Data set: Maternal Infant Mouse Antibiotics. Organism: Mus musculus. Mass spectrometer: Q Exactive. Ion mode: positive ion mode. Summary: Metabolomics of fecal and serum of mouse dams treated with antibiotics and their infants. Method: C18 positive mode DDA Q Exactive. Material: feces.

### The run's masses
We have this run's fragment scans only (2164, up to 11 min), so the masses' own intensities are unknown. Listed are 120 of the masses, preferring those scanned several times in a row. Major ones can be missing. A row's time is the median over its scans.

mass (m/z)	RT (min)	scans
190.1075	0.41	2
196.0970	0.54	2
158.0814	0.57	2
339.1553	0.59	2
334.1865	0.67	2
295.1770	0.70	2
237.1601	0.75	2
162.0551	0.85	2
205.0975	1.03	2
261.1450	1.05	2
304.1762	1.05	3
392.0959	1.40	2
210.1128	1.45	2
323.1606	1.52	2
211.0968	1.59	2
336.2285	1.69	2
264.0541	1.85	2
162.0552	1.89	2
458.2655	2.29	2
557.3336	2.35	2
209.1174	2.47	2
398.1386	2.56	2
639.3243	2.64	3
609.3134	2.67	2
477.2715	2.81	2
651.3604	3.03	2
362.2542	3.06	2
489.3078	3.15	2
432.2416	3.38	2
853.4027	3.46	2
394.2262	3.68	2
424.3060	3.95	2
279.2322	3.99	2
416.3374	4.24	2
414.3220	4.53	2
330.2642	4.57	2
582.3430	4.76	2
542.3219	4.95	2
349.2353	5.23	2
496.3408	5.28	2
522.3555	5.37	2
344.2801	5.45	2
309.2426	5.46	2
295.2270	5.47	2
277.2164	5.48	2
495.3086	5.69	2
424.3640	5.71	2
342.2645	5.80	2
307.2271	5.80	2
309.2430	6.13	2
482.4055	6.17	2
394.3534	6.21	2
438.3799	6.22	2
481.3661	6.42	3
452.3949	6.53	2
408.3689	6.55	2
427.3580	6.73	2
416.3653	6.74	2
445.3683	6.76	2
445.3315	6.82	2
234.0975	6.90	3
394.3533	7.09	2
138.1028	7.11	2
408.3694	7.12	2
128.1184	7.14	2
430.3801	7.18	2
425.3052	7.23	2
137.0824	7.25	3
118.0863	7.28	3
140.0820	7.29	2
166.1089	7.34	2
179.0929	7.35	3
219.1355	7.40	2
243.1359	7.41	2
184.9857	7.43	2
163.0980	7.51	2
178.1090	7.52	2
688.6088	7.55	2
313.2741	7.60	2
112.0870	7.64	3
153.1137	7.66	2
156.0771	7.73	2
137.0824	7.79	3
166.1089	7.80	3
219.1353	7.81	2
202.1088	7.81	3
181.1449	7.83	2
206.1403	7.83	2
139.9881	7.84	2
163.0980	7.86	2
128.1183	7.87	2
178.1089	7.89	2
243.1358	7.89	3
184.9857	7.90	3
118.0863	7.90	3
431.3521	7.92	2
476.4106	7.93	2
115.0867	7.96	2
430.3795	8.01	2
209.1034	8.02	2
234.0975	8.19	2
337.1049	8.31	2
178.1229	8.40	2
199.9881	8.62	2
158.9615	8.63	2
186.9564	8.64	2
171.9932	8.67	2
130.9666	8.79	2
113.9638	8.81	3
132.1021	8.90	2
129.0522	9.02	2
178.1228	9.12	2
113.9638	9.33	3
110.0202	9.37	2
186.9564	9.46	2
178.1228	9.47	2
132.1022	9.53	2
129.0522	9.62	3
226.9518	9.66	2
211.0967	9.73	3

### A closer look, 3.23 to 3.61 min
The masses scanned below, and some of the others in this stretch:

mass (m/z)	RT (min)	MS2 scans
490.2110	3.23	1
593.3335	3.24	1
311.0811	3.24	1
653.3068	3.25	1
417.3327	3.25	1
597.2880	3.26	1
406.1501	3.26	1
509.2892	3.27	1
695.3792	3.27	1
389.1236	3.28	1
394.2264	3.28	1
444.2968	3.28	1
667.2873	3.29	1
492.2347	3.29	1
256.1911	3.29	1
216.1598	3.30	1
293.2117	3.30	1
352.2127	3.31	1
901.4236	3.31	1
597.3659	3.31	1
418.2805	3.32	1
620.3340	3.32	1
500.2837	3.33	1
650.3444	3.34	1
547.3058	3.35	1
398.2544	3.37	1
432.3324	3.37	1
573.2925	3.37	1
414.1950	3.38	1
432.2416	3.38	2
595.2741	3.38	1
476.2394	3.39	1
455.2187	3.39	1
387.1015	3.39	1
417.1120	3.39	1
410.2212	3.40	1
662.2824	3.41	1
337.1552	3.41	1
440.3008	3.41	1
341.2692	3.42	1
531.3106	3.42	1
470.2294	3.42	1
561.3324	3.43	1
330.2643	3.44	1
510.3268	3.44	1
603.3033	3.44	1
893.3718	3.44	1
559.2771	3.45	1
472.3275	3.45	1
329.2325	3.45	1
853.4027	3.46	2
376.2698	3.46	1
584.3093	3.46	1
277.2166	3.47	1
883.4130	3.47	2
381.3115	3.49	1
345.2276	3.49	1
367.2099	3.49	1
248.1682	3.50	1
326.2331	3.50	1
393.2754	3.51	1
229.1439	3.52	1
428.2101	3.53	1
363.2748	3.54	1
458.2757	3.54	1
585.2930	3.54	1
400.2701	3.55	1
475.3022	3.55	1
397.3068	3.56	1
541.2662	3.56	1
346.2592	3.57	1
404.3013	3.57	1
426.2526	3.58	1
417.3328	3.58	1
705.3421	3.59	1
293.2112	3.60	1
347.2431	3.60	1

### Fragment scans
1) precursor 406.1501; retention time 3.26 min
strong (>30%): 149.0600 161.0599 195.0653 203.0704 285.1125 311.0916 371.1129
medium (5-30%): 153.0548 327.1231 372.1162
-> Ion formula C20H24NO8+; adduct and structure open. Confidence 0.99.
Peaks:
  149.0600 = C9H9O2+
  153.0548 = C8H9O3+
  161.0599 = C10H9O2+
  195.0653 = C10H11O4+
  203.0704 = C12H11O3+
  285.1125 = C17H17O4+
  311.0916 = C18H15O5+
  327.1231 = C19H19O5+ (loss of CH5NO3)
  371.1129 = C20H19O7+ (loss of H2O + NH3)

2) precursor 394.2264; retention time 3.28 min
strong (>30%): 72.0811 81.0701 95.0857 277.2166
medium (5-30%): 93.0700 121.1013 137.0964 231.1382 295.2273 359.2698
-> Ion formula probably C18H36NO6S+. Confidence 0.50.
Peaks:
  72.0811 = C4H10N+
  81.0701 = C6H9+
  93.0700 = C7H9+
  95.0857 = C7H11+
  137.0964 = C9H13O+
  231.1382 = C15H19O2+
  295.2273 = C18H31O3+

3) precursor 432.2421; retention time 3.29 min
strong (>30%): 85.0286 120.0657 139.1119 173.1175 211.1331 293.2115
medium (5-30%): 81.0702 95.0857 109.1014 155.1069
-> Likely formula C21H37NO6S ([M+H]+, ion C21H38NO6S+). Confidence 0.73.
Peaks:
  81.0702 = C6H9+
  85.0286 = C4H5O2+
  95.0857 = C7H11+
  109.1014 = C8H13+
  120.0657 = C4H10NO3+
  139.1119 = C9H15O+
  155.1069 = C9H15O2+
  173.1175 = C9H17O3+
  211.1331 = C12H19O3+
  293.2115 = C18H29O3+

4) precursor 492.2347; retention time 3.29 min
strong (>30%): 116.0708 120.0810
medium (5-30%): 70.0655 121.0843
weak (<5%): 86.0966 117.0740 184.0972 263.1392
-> Ion formula C24H34N3O8+; adduct and structure open. Confidence 0.99. Likely class: Carboxylic acids and derivatives.
Peaks:
  70.0655 = C4H8N+
  116.0708 = C5H10NO2+
  120.0810 = C8H10N+

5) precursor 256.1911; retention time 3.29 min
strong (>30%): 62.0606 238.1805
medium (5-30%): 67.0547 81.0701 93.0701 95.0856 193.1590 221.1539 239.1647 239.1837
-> Tentatively the lipid NAE 12:2;O (C14H25NO3, [M+H]+). Confidence 0.52.
Peaks:
  62.0606 = C2H8NO+
  67.0547 = C5H7+
  81.0701 = C6H9+
  93.0701 = C7H9+
  95.0856 = C7H11+
  193.1590 = C13H21O+ (loss of CH5NO2)
  221.1539 = C14H21O2+ (loss of H2O + NH3)
  238.1805 = C14H24NO2+ (loss of H2O)
  239.1647 = C14H23O3+ (loss of NH3)

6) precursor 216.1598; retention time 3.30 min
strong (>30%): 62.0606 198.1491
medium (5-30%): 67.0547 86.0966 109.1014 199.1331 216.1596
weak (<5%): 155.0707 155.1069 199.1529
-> Likely formula C11H21NO3 ([M+H]+, ion C11H22NO3+). Confidence 0.97. Likely class: Organonitrogen compounds.
Possible structures for C11H21NO3 [M+H]+ (probability):
  O=CCCCCCCCC(=O)NCCO (in silico) (0.11)
  CC(=O)CCCCCCC(=O)NCCO (in silico) (0.07)
  other (0.82)
Peaks:
  62.0606 = C2H8NO+
  67.0547 = C5H7+
  86.0966 = C5H12N+
  109.1014 = C8H13+
  155.1069 = C9H15O2+ (loss of C2H7NO)
  198.1491 = C11H20NO2+ (loss of H2O)
  199.1331 = C11H19O3+ (loss of NH3)
  216.1596 = precursor

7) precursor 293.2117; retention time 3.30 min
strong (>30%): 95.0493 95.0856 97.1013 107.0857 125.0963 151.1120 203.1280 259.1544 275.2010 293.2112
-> Ion formula C18H29O3+; adduct and structure open. Confidence 1.00.
Peaks:
  95.0493 = C6H7O+
  95.0856 = C7H11+
  97.1013 = C7H13+
  107.0857 = C8H11+
  125.0963 = C8H13O+
  151.1120 = C10H15O+
  275.2010 = C18H27O2+ (loss of H2O)
  293.2112 = precursor

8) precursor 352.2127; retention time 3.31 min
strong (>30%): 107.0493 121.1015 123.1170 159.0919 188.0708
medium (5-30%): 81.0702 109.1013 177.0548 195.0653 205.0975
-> Ion formula C19H30NO5+; adduct and structure open. Confidence 1.00.
Peaks:
  81.0702 = C6H9+
  107.0493 = C7H7O+
  109.1013 = C8H13+
  123.1170 = C9H15+
  177.0548 = C10H9O3+
  188.0708 = C11H10NO2+
  195.0653 = C10H11O4+

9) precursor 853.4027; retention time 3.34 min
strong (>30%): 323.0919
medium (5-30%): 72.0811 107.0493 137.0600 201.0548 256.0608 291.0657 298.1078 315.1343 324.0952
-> Fragments with one fitting formula: 137.0600 C8H9O2+, 107.0493 C7H7O+, 72.0811 C4H10N+.

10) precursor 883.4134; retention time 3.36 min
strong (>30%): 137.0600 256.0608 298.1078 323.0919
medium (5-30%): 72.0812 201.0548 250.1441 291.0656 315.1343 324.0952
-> Fragments with one fitting formula: 137.0600 C8H9O2+, 72.0812 C4H10N+.

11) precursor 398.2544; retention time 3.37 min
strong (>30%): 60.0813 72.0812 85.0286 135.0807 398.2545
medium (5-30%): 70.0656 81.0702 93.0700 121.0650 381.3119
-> acylcarnitine; CAR 14:3;O2; C21H35NO6; [M+H]+.
Peaks:
  60.0813 = C3H10N+
  70.0656 = C4H8N+
  72.0812 = C4H10N+
  81.0702 = C6H9+
  85.0286 = C4H5O2+
  93.0700 = C7H9+
  121.0650 = C8H9O+
  135.0807 = C9H11O+
  398.2545 = precursor

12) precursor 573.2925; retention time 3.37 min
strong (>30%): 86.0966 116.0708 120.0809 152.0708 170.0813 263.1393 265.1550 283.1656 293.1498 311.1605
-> Ion formula probably C29H41N4O8+. Another ion of the same compound would help confirm this. Confidence 0.72.
Peaks:
  86.0966 = C5H12N+
  116.0708 = C5H10NO2+
  120.0809 = C8H10N+
  152.0708 = C8H10NO2+
  170.0813 = C8H12NO3+
  263.1393 = C14H19N2O3+
  265.1550 = C14H21N2O3+
  283.1656 = C14H23N2O4+
  293.1498 = C15H21N2O4+
  311.1605 = C15H23N2O5+

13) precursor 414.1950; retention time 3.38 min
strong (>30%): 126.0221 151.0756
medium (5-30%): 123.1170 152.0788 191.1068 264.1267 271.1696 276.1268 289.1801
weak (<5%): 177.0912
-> Likely formula C20H31NO6S ([M+H]+, ion C20H32NO6S+). Confidence 0.98.
Possible structures for C20H31NO6S [M+H]+ (probability):
  Cc1c(O)cc2c(c1C)OC(C)(CCCC(C)C(=O)NCCS(=O)(=O)O)CC2 (in silico) (0.21)
  other (0.79)
Peaks:
  123.1170 = C9H15+
  126.0221 = C2H8NO3S+
  151.0756 = C9H11O2+
  177.0912 = C11H13O2+
  191.1068 = C12H15O2+
  264.1267 = C11H22NO4S+
  271.1696 = C18H23O2+
  276.1268 = C12H22NO4S+
  289.1801 = C18H25O3+

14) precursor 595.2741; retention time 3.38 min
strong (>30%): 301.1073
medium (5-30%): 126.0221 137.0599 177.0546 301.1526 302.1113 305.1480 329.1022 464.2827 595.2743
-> Likely formula C29H40N4O8 ([M+Na]+, ion C29H40N4NaO8+). Confidence 0.72.
Peaks:
  137.0599 = C8H9O2+
  177.0546 = C10H9O3+
  301.1526 = C15H22N2NaO3+
  305.1480 = C14H22N2NaO4+
  595.2743 = precursor

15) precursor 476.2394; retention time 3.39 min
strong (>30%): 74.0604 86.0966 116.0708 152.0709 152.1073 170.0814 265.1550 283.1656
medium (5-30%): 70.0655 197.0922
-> Ranked ion formulas (unconfirmed): C24H34N3O7+, score 0.45. Fragments with one fitting formula: 170.0814 C8H12NO3+, 152.1073 C9H14NO+, 152.0709 C8H10NO2+, 116.0708 C5H10NO2+, 86.0966 C5H12N+, 74.0604 C3H8NO+, 70.0655 C4H8N+. Commonly read as 86.0966 (leucine or isoleucine immonium), 70.0655 (proline immonium), though other structures fit.

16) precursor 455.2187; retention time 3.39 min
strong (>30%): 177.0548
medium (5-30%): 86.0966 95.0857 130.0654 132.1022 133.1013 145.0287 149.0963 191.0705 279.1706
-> Likely formula C25H30N2O6 ([M+H]+, ion C25H31N2O6+). Confidence 0.95.
Peaks:
  86.0966 = C5H12N+
  95.0857 = C7H11+
  130.0654 = C9H8N+
  132.1022 = C6H14NO2+
  133.1013 = C10H13+
  145.0287 = C9H5O2+
  149.0963 = C10H13O+
  177.0548 = C10H9O3+
  191.0705 = C11H11O3+
  279.1706 = C15H23N2O3+

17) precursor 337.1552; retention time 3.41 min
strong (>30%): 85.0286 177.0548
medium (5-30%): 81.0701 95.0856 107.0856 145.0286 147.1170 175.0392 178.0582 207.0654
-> Tentatively COc1cc(C=CC(=O)NCCc2c[nH]c3ccccc23)ccc1O (C20H20N2O3, [M+H]+). Confidence 0.61.
Possible structures for C20H20N2O3 [M+H]+ (probability):
  COc1cc(C=CC(=O)NCCc2c[nH]c3ccccc23)ccc1O (0.61)
  other (0.39)
Peaks:
  81.0701 = C6H9+
  85.0286 = C4H5O2+
  95.0856 = C7H11+
  107.0856 = C8H11+
  145.0286 = C9H5O2+
  147.1170 = C11H15+
  175.0392 = C10H7O3+
  177.0548 = C10H9O3+

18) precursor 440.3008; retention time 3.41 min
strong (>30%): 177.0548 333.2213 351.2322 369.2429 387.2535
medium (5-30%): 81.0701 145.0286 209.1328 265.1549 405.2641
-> Likely formula C24H38O6 ([M+NH4]+, ion C24H42NO6+). A better scan would help confirm this. Confidence 0.92.
Possible structures for C24H38O6 [M+NH4]+ (probability):
  CC(CCC(=O)O)C1CCC2C3C(=O)C(O)C4CC(O)CCC4(C)C3CC(O)C12C (0.07)
  CC(CCC(=O)O)C1CCC2C3C(O)CC4CC(O)CCC4(C)C3C(O)C(=O)C12C (0.04)
  other (0.89)
Peaks:
  81.0701 = C6H9+
  145.0286 = C9H5O2+
  177.0548 = C10H9O3+
  209.1328 = C16H17+
  351.2322 = C24H31O2+
  369.2429 = C24H33O3+
  387.2535 = C24H35O4+ (loss of 2 H2O + NH3)
  405.2641 = C24H37O5+ (loss of H2O + NH3)

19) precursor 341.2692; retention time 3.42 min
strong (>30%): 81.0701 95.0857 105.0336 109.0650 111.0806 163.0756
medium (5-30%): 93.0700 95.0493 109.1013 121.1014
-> Fragments with one fitting formula: 111.0806 C7H11O+, 109.1013 C8H13+, 109.0650 C7H9O+, 95.0857 C7H11+, 95.0493 C6H7O+, 93.0700 C7H9+, 81.0701 C6H9+.

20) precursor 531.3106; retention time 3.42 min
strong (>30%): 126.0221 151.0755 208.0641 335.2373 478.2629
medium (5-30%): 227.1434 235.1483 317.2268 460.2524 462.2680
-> Ion formula probably C26H47N2O7S+. Confidence 0.67. Likely class: Steroids and steroid derivatives.
Possible structures for C26H43NO7S [M+NH4]+ (probability):
  CC(CCC(=O)NCCS(=O)(=O)O)C1CCC2C3C(=O)C(O)C4CC(O)CCC4(C)C3CCC12C (in silico) (0.14)
  other (0.86)
Peaks:
  126.0221 = C2H8NO3S+
  151.0755 = C9H11O2+
  208.0641 = C7H14NO4S+
  227.1434 = C16H19O+
  460.2524 = C26H38NO4S+
  478.2629 = C26H40NO5S+ (loss of 2 H2O + NH3)

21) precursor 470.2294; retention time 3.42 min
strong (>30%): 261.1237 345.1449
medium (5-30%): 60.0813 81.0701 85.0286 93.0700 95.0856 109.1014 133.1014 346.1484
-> Ranked ion formulas (unconfirmed): C25H32N3O6+, score 0.55. If right, neutral C25H31N3O6, [M+H]+. Assuming C25H32N3O6+: peaks explained: 345.1449 C18H21N2O5+, 261.1237 C14H17N2O3+, 133.1014 C10H13+, 109.1014 C8H13+, 95.0856 C7H11+, 93.0700 C7H9+, 85.0286 C4H5O2+, 81.0701 C6H9+, 60.0813 C3H10N+.

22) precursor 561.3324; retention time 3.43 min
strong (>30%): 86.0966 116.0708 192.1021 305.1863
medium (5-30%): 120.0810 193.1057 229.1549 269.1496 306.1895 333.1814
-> Ranked ion formulas (unconfirmed): C34H45N2O5+, score 0.25. Fragments with one fitting formula: 120.0810 C8H10N+, 116.0708 C5H10NO2+, 86.0966 C5H12N+. Commonly read as 120.0810 (phenylalanine immonium), 86.0966 (leucine or isoleucine immonium), though other structures fit.

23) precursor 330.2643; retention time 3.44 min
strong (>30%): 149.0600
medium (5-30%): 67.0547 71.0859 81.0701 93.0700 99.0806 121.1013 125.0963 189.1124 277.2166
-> Ion formula C18H36NO4+; adduct and structure open. Confidence 1.00.
Peaks:
  67.0547 = C5H7+
  71.0859 = C5H11+
  81.0701 = C6H9+
  93.0700 = C7H9+
  99.0806 = C6H11O+
  125.0963 = C8H13O+
  149.0600 = C9H9O2+
  189.1124 = C9H17O4+
  277.2166 = C18H29O2+ (loss of 2 H2O + NH3)

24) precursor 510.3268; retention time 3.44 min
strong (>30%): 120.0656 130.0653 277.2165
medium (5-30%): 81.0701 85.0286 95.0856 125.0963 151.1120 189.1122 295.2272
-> Ion formula C24H48NO10+; adduct and structure open. Confidence 0.90.
Peaks:
  81.0701 = C6H9+
  85.0286 = C4H5O2+
  95.0856 = C7H11+
  125.0963 = C8H13O+
  151.1120 = C10H15O+
  189.1122 = C9H17O4+
  277.2165 = C18H29O2+

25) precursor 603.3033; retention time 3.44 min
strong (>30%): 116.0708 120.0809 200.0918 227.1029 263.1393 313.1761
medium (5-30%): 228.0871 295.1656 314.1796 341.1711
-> Likely formula C30H42N4O9 ([M+H]+, ion C30H43N4O9+). Confidence 0.94.
Peaks:
  116.0708 = C5H10NO2+
  120.0809 = C8H10N+
  200.0918 = C9H14NO4+
  227.1029 = C10H15N2O4+
  228.0871 = C10H14NO5+
  263.1393 = C14H19N2O3+
  295.1656 = C15H23N2O4+
  313.1761 = C15H25N2O5+
  341.1711 = C16H25N2O6+

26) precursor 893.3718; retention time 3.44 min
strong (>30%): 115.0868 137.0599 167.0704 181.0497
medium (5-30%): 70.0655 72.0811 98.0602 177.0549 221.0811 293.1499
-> Fragments with one fitting formula: 137.0599 C8H9O2+, 115.0868 C5H11N2O+, 98.0602 C5H8NO+, 72.0811 C4H10N+, 70.0655 C4H8N+. Commonly read as 70.0655 (proline immonium), though other structures fit.

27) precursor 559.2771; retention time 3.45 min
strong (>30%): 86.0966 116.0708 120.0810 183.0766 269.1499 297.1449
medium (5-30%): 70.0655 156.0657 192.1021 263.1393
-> Ranked ion formulas (unconfirmed): C28H39N4O8+, score 0.26. Fragments with one fitting formula: 156.0657 C7H10NO3+, 120.0810 C8H10N+, 116.0708 C5H10NO2+, 86.0966 C5H12N+, 70.0655 C4H8N+. Commonly read as 120.0810 (phenylalanine immonium), 86.0966 (leucine or isoleucine immonium), though other structures fit.

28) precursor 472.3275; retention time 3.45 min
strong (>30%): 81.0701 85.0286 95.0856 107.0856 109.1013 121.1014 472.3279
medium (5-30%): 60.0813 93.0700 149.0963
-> Likely formula C25H45NO7 ([M+H]+, ion C25H46NO7+). Confidence 0.95.
Peaks:
  60.0813 = C3H10N+
  81.0701 = C6H9+
  85.0286 = C4H5O2+
  93.0700 = C7H9+
  95.0856 = C7H11+
  107.0856 = C8H11+
  109.1013 = C8H13+
  149.0963 = C10H13O+
  472.3279 = precursor

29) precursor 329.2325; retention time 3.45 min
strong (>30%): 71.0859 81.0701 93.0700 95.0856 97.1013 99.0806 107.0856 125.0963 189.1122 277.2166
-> Ion formula C18H33O5+; adduct and structure open. Another ion of the same compound would help confirm this. Confidence 0.94.
Peaks:
  71.0859 = C5H11+
  81.0701 = C6H9+
  93.0700 = C7H9+
  95.0856 = C7H11+
  97.1013 = C7H13+
  99.0806 = C6H11O+
  107.0856 = C8H11+
  125.0963 = C8H13O+
  189.1122 = C9H17O4+

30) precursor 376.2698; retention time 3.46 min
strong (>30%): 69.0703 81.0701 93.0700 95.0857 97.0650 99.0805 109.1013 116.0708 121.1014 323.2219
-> Ion formula C19H38NO6+; adduct and structure open. Confidence 1.00.
Peaks:
  69.0703 = C5H9+
  81.0701 = C6H9+
  93.0700 = C7H9+
  95.0857 = C7H11+
  97.0650 = C6H9O+
  99.0805 = C6H11O+
  109.1013 = C8H13+
  323.2219 = C19H31O4+ (loss of 2 H2O + NH3)

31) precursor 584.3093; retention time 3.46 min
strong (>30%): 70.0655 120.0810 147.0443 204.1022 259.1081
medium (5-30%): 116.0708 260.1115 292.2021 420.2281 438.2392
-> Fragments with one fitting formula: 120.0810 C8H10N+, 116.0708 C5H10NO2+, 70.0655 C4H8N+. Commonly read as 120.0810 (phenylalanine immonium), 70.0655 (proline immonium), though other structures fit.

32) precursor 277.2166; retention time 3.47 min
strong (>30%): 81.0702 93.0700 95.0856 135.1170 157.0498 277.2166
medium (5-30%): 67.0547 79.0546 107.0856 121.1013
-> Ion formula C18H29O2+; adduct and structure open. Confidence 1.00.
Peaks:
  67.0547 = C5H7+
  79.0546 = C6H7+
  81.0702 = C6H9+
  93.0700 = C7H9+
  95.0856 = C7H11+
  107.0856 = C8H11+
  135.1170 = C10H15+
  277.2166 = precursor

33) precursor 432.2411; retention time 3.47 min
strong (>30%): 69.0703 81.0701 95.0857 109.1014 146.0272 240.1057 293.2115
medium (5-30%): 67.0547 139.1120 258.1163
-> Ion formula probably C21H38NO6S+. A better scan would help confirm this. Confidence 0.71.
Peaks:
  67.0547 = C5H7+
  69.0703 = C5H9+
  81.0701 = C6H9+
  95.0857 = C7H11+
  109.1014 = C8H13+
  139.1120 = C9H15O+
  146.0272 = C5H8NO2S+
  240.1057 = C12H18NO2S+
  258.1163 = C12H20NO3S+
  293.2115 = C18H29O3+

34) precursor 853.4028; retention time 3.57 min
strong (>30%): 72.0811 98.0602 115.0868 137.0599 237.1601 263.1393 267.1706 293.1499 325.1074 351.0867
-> Fragments with one fitting formula: 137.0599 C8H9O2+, 115.0868 C5H11N2O+, 98.0602 C5H8NO+, 72.0811 C4H10N+.

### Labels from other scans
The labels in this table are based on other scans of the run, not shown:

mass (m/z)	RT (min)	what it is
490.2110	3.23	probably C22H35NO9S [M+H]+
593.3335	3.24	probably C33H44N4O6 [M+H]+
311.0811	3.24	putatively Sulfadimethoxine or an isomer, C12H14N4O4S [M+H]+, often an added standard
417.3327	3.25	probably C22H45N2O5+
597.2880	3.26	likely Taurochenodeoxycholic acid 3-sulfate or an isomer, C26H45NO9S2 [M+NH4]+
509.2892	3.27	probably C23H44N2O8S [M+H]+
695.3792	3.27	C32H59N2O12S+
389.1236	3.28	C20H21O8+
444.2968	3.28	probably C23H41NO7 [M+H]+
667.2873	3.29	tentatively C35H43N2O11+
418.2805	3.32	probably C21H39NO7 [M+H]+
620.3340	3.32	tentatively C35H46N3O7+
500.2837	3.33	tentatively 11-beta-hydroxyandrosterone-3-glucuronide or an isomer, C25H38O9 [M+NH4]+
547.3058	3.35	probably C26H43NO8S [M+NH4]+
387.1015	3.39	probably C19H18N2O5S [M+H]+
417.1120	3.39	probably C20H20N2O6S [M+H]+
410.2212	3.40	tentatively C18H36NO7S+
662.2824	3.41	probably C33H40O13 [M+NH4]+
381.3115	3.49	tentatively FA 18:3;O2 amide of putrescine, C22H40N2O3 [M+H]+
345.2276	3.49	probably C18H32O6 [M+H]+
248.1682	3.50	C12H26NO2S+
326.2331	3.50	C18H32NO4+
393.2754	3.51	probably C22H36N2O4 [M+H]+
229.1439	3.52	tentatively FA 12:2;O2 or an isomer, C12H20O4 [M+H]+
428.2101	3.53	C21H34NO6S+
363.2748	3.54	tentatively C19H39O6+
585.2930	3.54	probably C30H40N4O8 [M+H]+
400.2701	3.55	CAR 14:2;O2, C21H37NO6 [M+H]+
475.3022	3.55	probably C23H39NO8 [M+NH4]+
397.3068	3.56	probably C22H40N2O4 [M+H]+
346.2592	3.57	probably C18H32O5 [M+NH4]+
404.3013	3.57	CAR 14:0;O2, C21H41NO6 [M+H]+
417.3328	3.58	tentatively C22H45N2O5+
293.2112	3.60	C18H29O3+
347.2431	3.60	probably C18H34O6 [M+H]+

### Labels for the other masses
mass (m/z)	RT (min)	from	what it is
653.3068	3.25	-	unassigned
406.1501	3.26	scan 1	C20H24NO8+
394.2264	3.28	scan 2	tentatively C18H36NO6S+
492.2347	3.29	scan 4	C24H34N3O8+
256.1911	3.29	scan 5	tentatively NAE 12:2;O, C14H25NO3 [M+H]+
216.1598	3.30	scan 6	probably C11H21NO3 [M+H]+
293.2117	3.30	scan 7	C18H29O3+
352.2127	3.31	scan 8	C19H30NO5+
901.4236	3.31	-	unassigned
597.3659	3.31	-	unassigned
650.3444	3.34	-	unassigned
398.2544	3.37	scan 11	CAR 14:3;O2, C21H35NO6 [M+H]+
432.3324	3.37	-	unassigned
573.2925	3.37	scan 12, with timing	probably [M+H]+ of the molecule that gives 595.2741 (C29H40N4O8)
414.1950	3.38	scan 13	probably C20H31NO6S [M+H]+
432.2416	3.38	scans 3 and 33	probably C21H37NO6S [M+H]+
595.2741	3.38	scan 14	probably C29H40N4O8 [M+Na]+
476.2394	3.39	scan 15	unassigned
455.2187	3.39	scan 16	probably C25H30N2O6 [M+H]+
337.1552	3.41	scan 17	tentatively COc1cc(C=CC(=O)NCCc2c[nH]c3ccccc23)ccc1O, C20H20N2O3 [M+H]+
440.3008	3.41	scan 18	probably C24H38O6 [M+NH4]+
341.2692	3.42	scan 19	unassigned
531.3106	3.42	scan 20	tentatively C26H47N2O7S+
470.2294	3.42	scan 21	unassigned
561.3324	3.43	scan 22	unassigned
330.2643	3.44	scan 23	C18H36NO4+
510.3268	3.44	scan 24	C24H48NO10+
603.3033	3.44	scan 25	probably C30H42N4O9 [M+H]+
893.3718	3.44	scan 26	unassigned
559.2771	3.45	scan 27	unassigned
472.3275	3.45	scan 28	probably C25H45NO7 [M+H]+
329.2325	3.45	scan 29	probably C18H33O5+
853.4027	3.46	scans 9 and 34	unassigned
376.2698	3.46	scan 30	C19H38NO6+
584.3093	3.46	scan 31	unassigned
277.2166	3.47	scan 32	C18H29O2+
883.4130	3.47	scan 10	unassigned
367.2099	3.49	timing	probably [M+Na]+ of the molecule that gives 345.2276 (C18H32O6)
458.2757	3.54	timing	probably [M+H]+ of the molecule that gives 475.3022 (C23H39NO8)
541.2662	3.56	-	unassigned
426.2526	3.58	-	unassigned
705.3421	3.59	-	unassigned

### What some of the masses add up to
- At 3.38 min, 2 masses probably come from one molecule, C29H40N4O8: 595.2741 [M+Na]+ and 573.2925 [M+H]+.
- At 3.49 min, 2 masses probably come from one molecule, C18H32O6: 345.2276 [M+H]+ and 367.2099 [M+Na]+.
- At 3.55 min, 2 masses probably come from one molecule, C23H39NO8: 475.3022 [M+NH4]+ and 458.2757 [M+H]+.